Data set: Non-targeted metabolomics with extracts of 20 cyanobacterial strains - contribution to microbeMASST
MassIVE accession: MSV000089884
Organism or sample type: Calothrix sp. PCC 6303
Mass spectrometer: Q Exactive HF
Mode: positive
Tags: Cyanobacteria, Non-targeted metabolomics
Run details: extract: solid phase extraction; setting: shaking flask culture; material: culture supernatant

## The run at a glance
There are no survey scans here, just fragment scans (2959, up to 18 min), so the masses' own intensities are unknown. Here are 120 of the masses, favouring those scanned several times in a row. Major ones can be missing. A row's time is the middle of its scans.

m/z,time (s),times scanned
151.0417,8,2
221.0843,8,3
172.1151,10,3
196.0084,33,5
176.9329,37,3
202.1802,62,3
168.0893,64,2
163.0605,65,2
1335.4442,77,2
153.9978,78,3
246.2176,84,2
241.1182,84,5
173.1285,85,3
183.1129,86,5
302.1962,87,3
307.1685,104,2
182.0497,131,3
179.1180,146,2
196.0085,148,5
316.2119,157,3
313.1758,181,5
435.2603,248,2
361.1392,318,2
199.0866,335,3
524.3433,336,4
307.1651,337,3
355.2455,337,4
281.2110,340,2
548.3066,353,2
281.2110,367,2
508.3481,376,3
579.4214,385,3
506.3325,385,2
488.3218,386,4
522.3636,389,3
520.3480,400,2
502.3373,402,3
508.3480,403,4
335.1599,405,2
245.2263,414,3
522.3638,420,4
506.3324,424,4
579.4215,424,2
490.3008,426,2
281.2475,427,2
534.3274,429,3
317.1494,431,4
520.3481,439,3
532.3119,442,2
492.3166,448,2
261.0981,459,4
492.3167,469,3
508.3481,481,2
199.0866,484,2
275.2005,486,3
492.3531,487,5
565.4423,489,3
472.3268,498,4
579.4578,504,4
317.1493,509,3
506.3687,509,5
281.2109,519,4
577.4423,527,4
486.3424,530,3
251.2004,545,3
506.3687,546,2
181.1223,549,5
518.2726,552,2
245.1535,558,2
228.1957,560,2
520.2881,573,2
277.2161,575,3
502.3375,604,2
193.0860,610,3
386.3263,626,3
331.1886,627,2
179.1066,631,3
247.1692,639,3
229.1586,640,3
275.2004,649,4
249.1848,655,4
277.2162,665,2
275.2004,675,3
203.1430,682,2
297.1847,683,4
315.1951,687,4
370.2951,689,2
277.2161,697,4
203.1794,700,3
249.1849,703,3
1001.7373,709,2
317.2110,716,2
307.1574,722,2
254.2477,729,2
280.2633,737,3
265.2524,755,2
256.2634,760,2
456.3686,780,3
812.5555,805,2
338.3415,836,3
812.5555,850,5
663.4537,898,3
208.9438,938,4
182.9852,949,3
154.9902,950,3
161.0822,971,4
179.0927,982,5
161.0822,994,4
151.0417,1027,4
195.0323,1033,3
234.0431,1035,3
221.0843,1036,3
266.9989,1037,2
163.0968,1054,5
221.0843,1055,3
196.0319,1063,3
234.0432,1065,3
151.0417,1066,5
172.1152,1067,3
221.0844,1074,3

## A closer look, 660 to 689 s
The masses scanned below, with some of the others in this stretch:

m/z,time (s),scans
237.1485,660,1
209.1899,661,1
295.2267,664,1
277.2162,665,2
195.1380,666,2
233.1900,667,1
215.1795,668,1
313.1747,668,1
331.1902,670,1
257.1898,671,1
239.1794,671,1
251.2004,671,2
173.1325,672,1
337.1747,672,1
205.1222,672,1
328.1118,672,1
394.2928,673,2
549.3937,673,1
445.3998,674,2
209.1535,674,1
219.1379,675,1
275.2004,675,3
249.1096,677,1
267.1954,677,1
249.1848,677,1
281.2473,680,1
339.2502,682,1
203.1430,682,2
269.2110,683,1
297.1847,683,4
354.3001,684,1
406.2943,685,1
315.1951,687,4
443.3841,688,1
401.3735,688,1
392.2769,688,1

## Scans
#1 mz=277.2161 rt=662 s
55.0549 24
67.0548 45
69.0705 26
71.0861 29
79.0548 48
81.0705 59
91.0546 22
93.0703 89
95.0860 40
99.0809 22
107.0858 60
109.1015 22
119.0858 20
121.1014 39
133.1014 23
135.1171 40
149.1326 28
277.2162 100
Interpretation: Composition C18H29O2+; not identified further. Confidence 1.00.
Peak assignments: 277.2162: precursor | 149.1326: C11H17+ | 135.1171: C10H15+ | 133.1014: C10H13+ | 121.1014: C9H13+ | 119.0858: C9H11+ | 109.1015: C8H13+ | 107.0858: C8H11+ | 99.0809: C6H11O+ | 95.0860: C7H11+ | 93.0703: C7H9+ | 91.0546: C7H7+ | 81.0705: C6H9+ | 79.0548: C6H7+ | 71.0861: C5H11+ | 69.0705: C5H9+ | 67.0548: C5H7+ | 55.0549: C4H7+

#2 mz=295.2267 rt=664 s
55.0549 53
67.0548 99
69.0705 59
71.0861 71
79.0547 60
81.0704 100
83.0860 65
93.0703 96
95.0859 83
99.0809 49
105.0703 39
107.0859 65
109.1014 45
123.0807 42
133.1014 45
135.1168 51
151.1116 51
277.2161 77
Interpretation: Composition C18H31O3+; not identified further. Confidence 1.00.
Peak assignments: 277.2161: C18H29O2+ | 151.1116: C10H15O+ | 135.1168: C10H15+ | 133.1014: C10H13+ | 123.0807: C8H11O+ | 109.1014: C8H13+ | 107.0859: C8H11+ | 105.0703: C8H9+ | 99.0809: C6H11O+ | 95.0859: C7H11+ | 93.0703: C7H9+ | 83.0860: C6H11+ | 81.0704: C6H9+ | 79.0547: C6H7+ | 71.0861: C5H11+ | 69.0705: C5H9+ | 67.0548: C5H7+ | 55.0549: C4H7+

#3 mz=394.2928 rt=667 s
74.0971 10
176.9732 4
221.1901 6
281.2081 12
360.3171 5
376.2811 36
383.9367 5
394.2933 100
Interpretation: Composition C21H41NNaO4+; not identified further. This ion alone may not settle the call.

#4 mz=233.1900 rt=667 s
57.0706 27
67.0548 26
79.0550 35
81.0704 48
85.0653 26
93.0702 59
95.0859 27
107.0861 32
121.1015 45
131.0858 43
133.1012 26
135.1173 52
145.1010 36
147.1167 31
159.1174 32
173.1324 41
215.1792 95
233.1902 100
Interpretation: Composition C16H25O+; not identified further. Confidence 1.00.
Peak assignments: 233.1902: precursor | 215.1792: C16H23+ | 173.1324: C13H17+ | 159.1174: C12H15+ | 147.1167: C11H15+ | 145.1010: C11H13+ | 135.1173: C10H15+ | 133.1012: C10H13+ | 131.0858: C10H11+ | 121.1015: C9H13+ | 107.0861: C8H11+ | 95.0859: C7H11+ | 93.0702: C7H9+ | 85.0653: C5H9O+ | 81.0704: C6H9+ | 79.0550: C6H7+ | 67.0548: C5H7+ | 57.0706: C4H9+

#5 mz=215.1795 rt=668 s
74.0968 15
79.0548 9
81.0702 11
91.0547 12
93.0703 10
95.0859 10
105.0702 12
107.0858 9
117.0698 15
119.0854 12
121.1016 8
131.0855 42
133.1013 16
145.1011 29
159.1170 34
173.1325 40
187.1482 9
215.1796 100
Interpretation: Composition C16H23+; not identified further. Confidence 1.00.
Peak assignments: 215.1796: precursor | 187.1482: C14H19+ | 173.1325: C13H17+ | 159.1170: C12H15+ | 145.1011: C11H13+ | 133.1013: C10H13+ | 131.0855: C10H11+ | 121.1016: C9H13+ | 119.0854: C9H11+ | 117.0698: C9H9+ | 107.0858: C8H11+ | 105.0702: C8H9+ | 95.0859: C7H11+ | 93.0703: C7H9+ | 91.0547: C7H7+ | 81.0702: C6H9+ | 79.0548: C6H7+

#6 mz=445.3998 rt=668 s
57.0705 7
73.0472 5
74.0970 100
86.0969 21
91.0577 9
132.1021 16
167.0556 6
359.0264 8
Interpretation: Candidate ion formulas, none certain: C25H53N2O4+, score 0.55. Under C25H53N2O4+: assigned ions: 132.1021 C6H14NO2+, 86.0969 C5H12N+, 74.0970 C4H12N+, 57.0705 C4H9+. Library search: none.

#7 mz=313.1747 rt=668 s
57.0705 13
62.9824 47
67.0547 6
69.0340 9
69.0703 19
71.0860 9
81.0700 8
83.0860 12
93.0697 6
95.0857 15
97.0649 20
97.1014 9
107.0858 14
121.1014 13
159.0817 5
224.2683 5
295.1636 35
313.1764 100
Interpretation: Small ions: 121.1014 C9H13+, 107.0858 C8H11+, 97.1014 C7H13+, 97.0649 C6H9O+, 95.0857 C7H11+, 93.0697 C7H9+, 83.0860 C6H11+, 81.0700 C6H9+, 71.0860 C5H11+, 69.0703 C5H9+, 69.0340 C4H5O+, 67.0547 C5H7+. Formula: undetermined. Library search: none.

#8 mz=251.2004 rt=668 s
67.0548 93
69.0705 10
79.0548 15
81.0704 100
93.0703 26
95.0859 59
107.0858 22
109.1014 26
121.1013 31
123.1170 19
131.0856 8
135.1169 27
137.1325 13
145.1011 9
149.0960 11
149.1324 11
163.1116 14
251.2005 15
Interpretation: Composition C16H27O2+; not identified further. Confidence 1.00. Class: Fatty Acyls.
Peak assignments: 251.2005: precursor | 163.1116: C11H15O+ | 149.1324: C11H17+ | 149.0960: C10H13O+ | 137.1325: C10H17+ | 135.1169: C10H15+ | 131.0856: C10H11+ | 123.1170: C9H15+ | 121.1013: C9H13+ | 109.1014: C8H13+ | 107.0858: C8H11+ | 95.0859: C7H11+ | 93.0703: C7H9+ | 81.0704: C6H9+ | 79.0548: C6H7+ | 69.0705: C5H9+ | 67.0548: C5H7+

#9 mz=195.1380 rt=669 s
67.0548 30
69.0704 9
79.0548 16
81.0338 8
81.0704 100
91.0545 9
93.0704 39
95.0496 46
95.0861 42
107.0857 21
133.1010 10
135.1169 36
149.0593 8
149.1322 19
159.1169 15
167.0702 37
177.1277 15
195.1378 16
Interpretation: Composition C12H19O2+; not identified further. Confidence 1.00.
Peak assignments: 195.1378: precursor | 177.1277: C12H17O+ | 159.1169: C12H15+ | 149.1322: C11H17+ | 135.1169: C10H15+ | 133.1010: C10H13+ | 107.0857: C8H11+ | 95.0861: C7H11+ | 95.0496: C6H7O+ | 93.0704: C7H9+ | 91.0545: C7H7+ | 81.0704: C6H9+ | 81.0338: C5H5O+ | 79.0548: C6H7+ | 69.0704: C5H9+ | 67.0548: C5H7+

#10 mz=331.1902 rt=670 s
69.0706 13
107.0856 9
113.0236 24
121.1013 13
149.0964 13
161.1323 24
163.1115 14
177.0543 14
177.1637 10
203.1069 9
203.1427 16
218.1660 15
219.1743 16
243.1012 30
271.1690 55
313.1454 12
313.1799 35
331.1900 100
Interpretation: Composition C20H27O4+; not identified further. Confidence 0.99.
Peak assignments: 331.1900: precursor | 313.1799: C20H25O3+ | 271.1690: C18H23O2+ | 243.1012: C15H15O3+ | 219.1743: C15H23O+ | 218.1660: C15H22O+• | 203.1427: C14H19O+ | 203.1069: C13H15O2+ | 177.1637: C13H21+ | 177.0543: C10H9O3+ | 163.1115: C11H15O+ | 161.1323: C12H17+ | 149.0964: C10H13O+ | 121.1013: C9H13+ | 113.0236: C5H5O3+ | 107.0856: C8H11+ | 69.0706: C5H9+

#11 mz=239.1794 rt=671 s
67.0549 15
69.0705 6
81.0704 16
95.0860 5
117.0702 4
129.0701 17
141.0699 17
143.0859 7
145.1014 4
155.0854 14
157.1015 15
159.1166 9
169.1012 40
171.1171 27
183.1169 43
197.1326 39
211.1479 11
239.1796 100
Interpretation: Composition C18H23+; not identified further. Confidence 0.98.
Peak assignments: 239.1796: precursor | 211.1479: C16H19+ | 197.1326: C15H17+ | 183.1169: C14H15+ | 171.1171: C13H15+ | 169.1012: C13H13+ | 159.1166: C12H15+ | 157.1015: C12H13+ | 155.0854: C12H11+ | 145.1014: C11H13+ | 143.0859: C11H11+ | 141.0699: C11H9+ | 129.0701: C10H9+ | 117.0702: C9H9+ | 95.0860: C7H11+ | 81.0704: C6H9+ | 69.0705: C5H9+ | 67.0549: C5H7+

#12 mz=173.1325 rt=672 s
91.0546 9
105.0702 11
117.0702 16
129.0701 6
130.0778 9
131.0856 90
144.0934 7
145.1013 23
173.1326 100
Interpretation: Composition C13H17+; not identified further. Confidence 0.99.
Peak assignments: 173.1326: precursor | 145.1013: C11H13+ | 131.0856: C10H11+ | 130.0778: C10H10+• | 129.0701: C10H9+ | 117.0702: C9H9+ | 105.0702: C8H9+ | 91.0546: C7H7+

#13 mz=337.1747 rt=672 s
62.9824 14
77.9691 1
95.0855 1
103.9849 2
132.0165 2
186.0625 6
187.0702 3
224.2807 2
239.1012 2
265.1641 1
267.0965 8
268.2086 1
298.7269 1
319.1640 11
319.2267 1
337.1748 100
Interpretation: Mass differences fit H2O to 319.1640. Small ions: 95.0855 C7H11+. Formula: undetermined. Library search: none.

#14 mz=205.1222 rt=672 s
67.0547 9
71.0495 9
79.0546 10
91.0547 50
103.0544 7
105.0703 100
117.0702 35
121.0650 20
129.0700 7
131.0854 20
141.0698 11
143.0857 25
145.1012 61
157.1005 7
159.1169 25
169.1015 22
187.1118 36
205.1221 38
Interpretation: Composition C13H17O2+; not identified further. Confidence 0.99.
Peak assignments: 205.1221: precursor | 187.1118: C13H15O+ | 169.1015: C13H13+ | 159.1169: C12H15+ | 157.1005: C12H13+ | 145.1012: C11H13+ | 143.0857: C11H11+ | 141.0698: C11H9+ | 131.0854: C10H11+ | 129.0700: C10H9+ | 121.0650: C8H9O+ | 117.0702: C9H9+ | 105.0703: C8H9+ | 103.0544: C8H7+ | 91.0547: C7H7+ | 79.0546: C6H7+ | 71.0495: C4H7O+ | 67.0547: C5H7+

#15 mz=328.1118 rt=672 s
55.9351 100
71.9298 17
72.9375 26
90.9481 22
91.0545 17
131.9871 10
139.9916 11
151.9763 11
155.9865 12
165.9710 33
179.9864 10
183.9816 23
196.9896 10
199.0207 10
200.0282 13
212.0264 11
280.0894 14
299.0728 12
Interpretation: Small ions: 91.0545 C7H7+. Formula: undetermined. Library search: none.

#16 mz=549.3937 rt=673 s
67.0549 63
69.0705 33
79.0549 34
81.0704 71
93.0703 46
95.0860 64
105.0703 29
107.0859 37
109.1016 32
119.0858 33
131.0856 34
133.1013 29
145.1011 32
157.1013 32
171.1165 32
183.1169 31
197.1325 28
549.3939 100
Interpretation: Small ions: 157.1013 C12H13+, 145.1011 C11H13+, 133.1013 C10H13+, 131.0856 C10H11+, 119.0858 C9H11+, 109.1016 C8H13+, 107.0859 C8H11+, 105.0703 C8H9+, 95.0860 C7H11+, 93.0703 C7H9+, 81.0704 C6H9+, 79.0549 C6H7+. Formula: undetermined. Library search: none.

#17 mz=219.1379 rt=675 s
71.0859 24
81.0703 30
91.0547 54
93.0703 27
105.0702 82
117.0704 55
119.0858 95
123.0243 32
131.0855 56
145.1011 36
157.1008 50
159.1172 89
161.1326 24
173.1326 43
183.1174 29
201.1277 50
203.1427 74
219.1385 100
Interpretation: Composition C14H19O2+; not identified further. Confidence 0.99.
Peak assignments: 219.1385: precursor | 201.1277: C14H17O+ | 183.1174: C14H15+ | 173.1326: C13H17+ | 161.1326: C12H17+ | 159.1172: C12H15+ | 157.1008: C12H13+ | 145.1011: C11H13+ | 131.0855: C10H11+ | 119.0858: C9H11+ | 117.0704: C9H9+ | 105.0702: C8H9+ | 93.0703: C7H9+ | 91.0547: C7H7+ | 81.0703: C6H9+ | 71.0859: C5H11+

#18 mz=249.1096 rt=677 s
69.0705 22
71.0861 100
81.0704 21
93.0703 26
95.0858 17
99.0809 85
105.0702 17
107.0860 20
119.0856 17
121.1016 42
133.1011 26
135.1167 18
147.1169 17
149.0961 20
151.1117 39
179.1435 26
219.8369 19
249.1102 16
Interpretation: Likely formula C12H18O4 ([M+Na]+, ion C12H18NaO4+). A better scan would help confirm this. Confidence 0.83.
Peak assignments: 249.1102: precursor | 151.1117: C10H15O+ | 149.0961: C10H13O+ | 147.1169: C11H15+ | 135.1167: C10H15+ | 133.1011: C10H13+ | 121.1016: C9H13+ | 119.0856: C9H11+ | 107.0860: C8H11+ | 105.0702: C8H9+ | 99.0809: C6H11O+ | 95.0858: C7H11+ | 93.0703: C7H9+ | 81.0704: C6H9+ | 71.0861: C5H11+ | 69.0705: C5H9+

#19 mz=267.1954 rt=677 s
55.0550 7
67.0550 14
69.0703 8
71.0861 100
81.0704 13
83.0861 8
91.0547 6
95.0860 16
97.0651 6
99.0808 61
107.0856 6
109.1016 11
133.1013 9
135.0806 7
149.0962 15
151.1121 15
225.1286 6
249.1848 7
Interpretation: Tentatively the lipid FA 16:3;O (C16H26O3, [M+H]+). Confidence 0.58.
Peak assignments: 249.1848: C16H25O2+ | 151.1121: C10H15O+ | 149.0962: C10H13O+ | 135.0806: C9H11O+ | 133.1013: C10H13+ | 109.1016: C8H13+ | 107.0856: C8H11+ | 99.0808: C6H11O+ | 97.0651: C6H9O+ | 95.0860: C7H11+ | 91.0547: C7H7+ | 83.0861: C6H11+ | 81.0704: C6H9+ | 71.0861: C5H11+ | 69.0703: C5H9+ | 67.0550: C5H7+ | 55.0550: C4H7+

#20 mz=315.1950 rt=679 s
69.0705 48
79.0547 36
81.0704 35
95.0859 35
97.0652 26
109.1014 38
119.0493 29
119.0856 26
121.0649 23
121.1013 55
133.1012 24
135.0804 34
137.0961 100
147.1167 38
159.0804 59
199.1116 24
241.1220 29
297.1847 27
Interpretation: [M+H]+ of 4-Oxoretinoic acid (C20H26O3); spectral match. CC(C=CC1=C(C)C(=O)CCC1(C)C)=CC=CC(C)=CC(=O)O.
Peak assignments: 297.1847: C20H25O2+ | 241.1220: C16H17O2+ | 199.1116: C14H15O+ | 159.0804: C11H11O+ | 147.1167: C11H15+ | 137.0961: C9H13O+ | 135.0804: C9H11O+ | 133.1012: C10H13+ | 121.1013: C9H13+ | 121.0649: C8H9O+ | 119.0493: C8H7O+ | 109.1014: C8H13+ | 97.0652: C6H9O+ | 95.0859: C7H11+ | 81.0704: C6H9+ | 79.0547: C6H7+ | 69.0705: C5H9+

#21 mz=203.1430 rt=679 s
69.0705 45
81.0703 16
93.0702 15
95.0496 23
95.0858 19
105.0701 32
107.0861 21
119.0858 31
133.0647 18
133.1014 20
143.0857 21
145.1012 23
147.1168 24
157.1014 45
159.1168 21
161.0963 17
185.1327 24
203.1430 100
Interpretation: Composition C14H19O+; not identified further. May be an in-source fragment. Confidence 1.00.
Peak assignments: 203.1430: precursor | 185.1327: C14H17+ | 161.0963: C11H13O+ | 159.1168: C12H15+ | 157.1014: C12H13+ | 147.1168: C11H15+ | 145.1012: C11H13+ | 143.0857: C11H11+ | 133.1014: C10H13+ | 133.0647: C9H9O+ | 119.0858: C9H11+ | 107.0861: C8H11+ | 105.0701: C8H9+ | 95.0858: C7H11+ | 95.0496: C6H7O+ | 93.0702: C7H9+ | 81.0703: C6H9+ | 69.0705: C5H9+

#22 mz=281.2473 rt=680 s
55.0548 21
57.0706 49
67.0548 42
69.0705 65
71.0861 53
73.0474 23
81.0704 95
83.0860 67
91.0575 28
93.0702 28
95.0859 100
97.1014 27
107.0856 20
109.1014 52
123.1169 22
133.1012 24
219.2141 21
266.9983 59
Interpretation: Composition C18H33O2+; not identified further. Confidence 1.00. Class: Fatty Acyls.
Peak assignments: 133.1012: C10H13+ | 123.1169: C9H15+ | 109.1014: C8H13+ | 107.0856: C8H11+ | 97.1014: C7H13+ | 95.0859: C7H11+ | 93.0702: C7H9+ | 83.0860: C6H11+ | 81.0704: C6H9+ | 71.0861: C5H11+ | 69.0705: C5H9+ | 67.0548: C5H7+ | 57.0706: C4H9+ | 55.0548: C4H7+

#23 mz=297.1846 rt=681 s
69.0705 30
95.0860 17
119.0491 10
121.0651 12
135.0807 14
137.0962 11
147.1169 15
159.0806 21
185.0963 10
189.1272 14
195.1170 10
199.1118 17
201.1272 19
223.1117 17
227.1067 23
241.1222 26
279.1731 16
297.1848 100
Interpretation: Elutes with scan 20, and the two masses fit one molecule, C20H26O3, as [M+H]+ there and [M+H-H2O]+ here. That would make the ion C20H25O2+.
Peak assignments: 297.1848: precursor | 241.1222: C16H17O2+ | 227.1067: C15H15O2+ | 223.1117: C16H15O+ | 201.1272: C14H17O+ | 199.1118: C14H15O+ | 195.1170: C15H15+ | 189.1272: C13H17O+ | 185.0963: C13H13O+ | 159.0806: C11H11O+ | 147.1169: C11H15+ | 137.0962: C9H13O+ | 135.0807: C9H11O+ | 121.0651: C8H9O+ | 119.0491: C8H7O+ | 95.0860: C7H11+ | 69.0705: C5H9+

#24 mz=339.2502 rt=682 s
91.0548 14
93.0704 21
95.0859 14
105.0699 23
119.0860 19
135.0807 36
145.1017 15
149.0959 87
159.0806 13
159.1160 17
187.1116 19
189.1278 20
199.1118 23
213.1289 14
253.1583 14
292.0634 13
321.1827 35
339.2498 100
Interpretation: Ion formula probably C18H36NaO4+. This ion alone may not settle the call.

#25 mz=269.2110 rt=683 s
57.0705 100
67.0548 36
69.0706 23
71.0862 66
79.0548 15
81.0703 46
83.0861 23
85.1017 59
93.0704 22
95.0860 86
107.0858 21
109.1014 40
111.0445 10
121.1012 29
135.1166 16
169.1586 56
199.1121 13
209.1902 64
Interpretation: Composition C16H29O3+; not identified further. Confidence 1.00.
Peak assignments: 209.1902: C14H25O+ | 169.1586: C11H21O+ | 135.1166: C10H15+ | 121.1012: C9H13+ | 111.0445: C6H7O2+ | 109.1014: C8H13+ | 107.0858: C8H11+ | 95.0860: C7H11+ | 93.0704: C7H9+ | 85.1017: C6H13+ | 83.0861: C6H11+ | 81.0703: C6H9+ | 79.0548: C6H7+ | 71.0862: C5H11+ | 69.0706: C5H9+ | 67.0548: C5H7+ | 57.0705: C4H9+

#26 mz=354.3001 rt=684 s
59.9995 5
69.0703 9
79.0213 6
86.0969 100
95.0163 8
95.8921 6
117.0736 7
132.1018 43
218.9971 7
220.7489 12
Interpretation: Likely formula C21H39NO3 ([M+H]+, ion C21H40NO3+). Confidence 0.86. Class: Carboxylic acids and derivatives.
Peak assignments: 132.1018: C6H14NO2+ | 86.0969: C5H12N+ | 69.0703: C5H9+

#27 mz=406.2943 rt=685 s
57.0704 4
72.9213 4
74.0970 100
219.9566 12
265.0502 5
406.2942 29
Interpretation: Ion formula probably C24H40NO4+. This ion alone may not settle the call. Confidence 0.65.
Peak assignments: 406.2942: precursor | 74.0970: C4H12N+ | 57.0704: C4H9+

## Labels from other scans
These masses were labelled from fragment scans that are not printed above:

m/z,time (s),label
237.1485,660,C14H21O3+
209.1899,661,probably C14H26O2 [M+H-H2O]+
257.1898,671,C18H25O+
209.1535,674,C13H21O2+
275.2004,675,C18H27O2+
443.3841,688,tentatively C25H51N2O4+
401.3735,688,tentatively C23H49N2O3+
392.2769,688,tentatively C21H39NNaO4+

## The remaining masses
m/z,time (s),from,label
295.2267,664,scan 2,C18H31O3+
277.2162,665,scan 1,C18H29O2+
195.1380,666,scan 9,C12H19O2+
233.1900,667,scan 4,C16H25O+
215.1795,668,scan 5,C16H23+
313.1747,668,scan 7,unknown
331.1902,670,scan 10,C20H27O4+
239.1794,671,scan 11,C18H23+
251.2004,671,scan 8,C16H27O2+
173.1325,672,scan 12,C13H17+
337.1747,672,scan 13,unknown
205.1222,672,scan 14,C13H17O2+
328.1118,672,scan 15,unknown
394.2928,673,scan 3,probably C21H41NNaO4+
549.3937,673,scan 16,unknown
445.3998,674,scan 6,unknown
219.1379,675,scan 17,C14H19O2+
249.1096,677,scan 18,probably C12H18O4 [M+Na]+
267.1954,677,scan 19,"tentatively FA 16:3;O, C16H26O3 [M+H]+"
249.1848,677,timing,probably [M+H-H2O]+ of the molecule that gives 267.1954 (tentatively FA 16:3;O)
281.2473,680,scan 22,C18H33O2+
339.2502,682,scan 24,tentatively C18H36NaO4+
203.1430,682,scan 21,C14H19O+
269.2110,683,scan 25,C16H29O3+
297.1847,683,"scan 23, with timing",probably [M+H-H2O]+ of the molecule that gives 315.1951 (putatively 4-Oxoretinoic acid)
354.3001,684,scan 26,probably C21H39NO3 [M+H]+
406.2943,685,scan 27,tentatively C24H40NO4+
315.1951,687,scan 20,"putatively 4-Oxoretinoic acid, C20H26O3 [M+H]+"

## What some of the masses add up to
- At 677 s, 2 masses probably come from one molecule, tentatively FA 16:3;O (C16H26O3): 267.1954 [M+H]+ and 249.1848 [M+H-H2O]+.
- At 687 s, 2 masses probably come from one molecule, putatively 4-Oxoretinoic acid (C20H26O3): 315.1951 [M+H]+ and 297.1847 [M+H-H2O]+.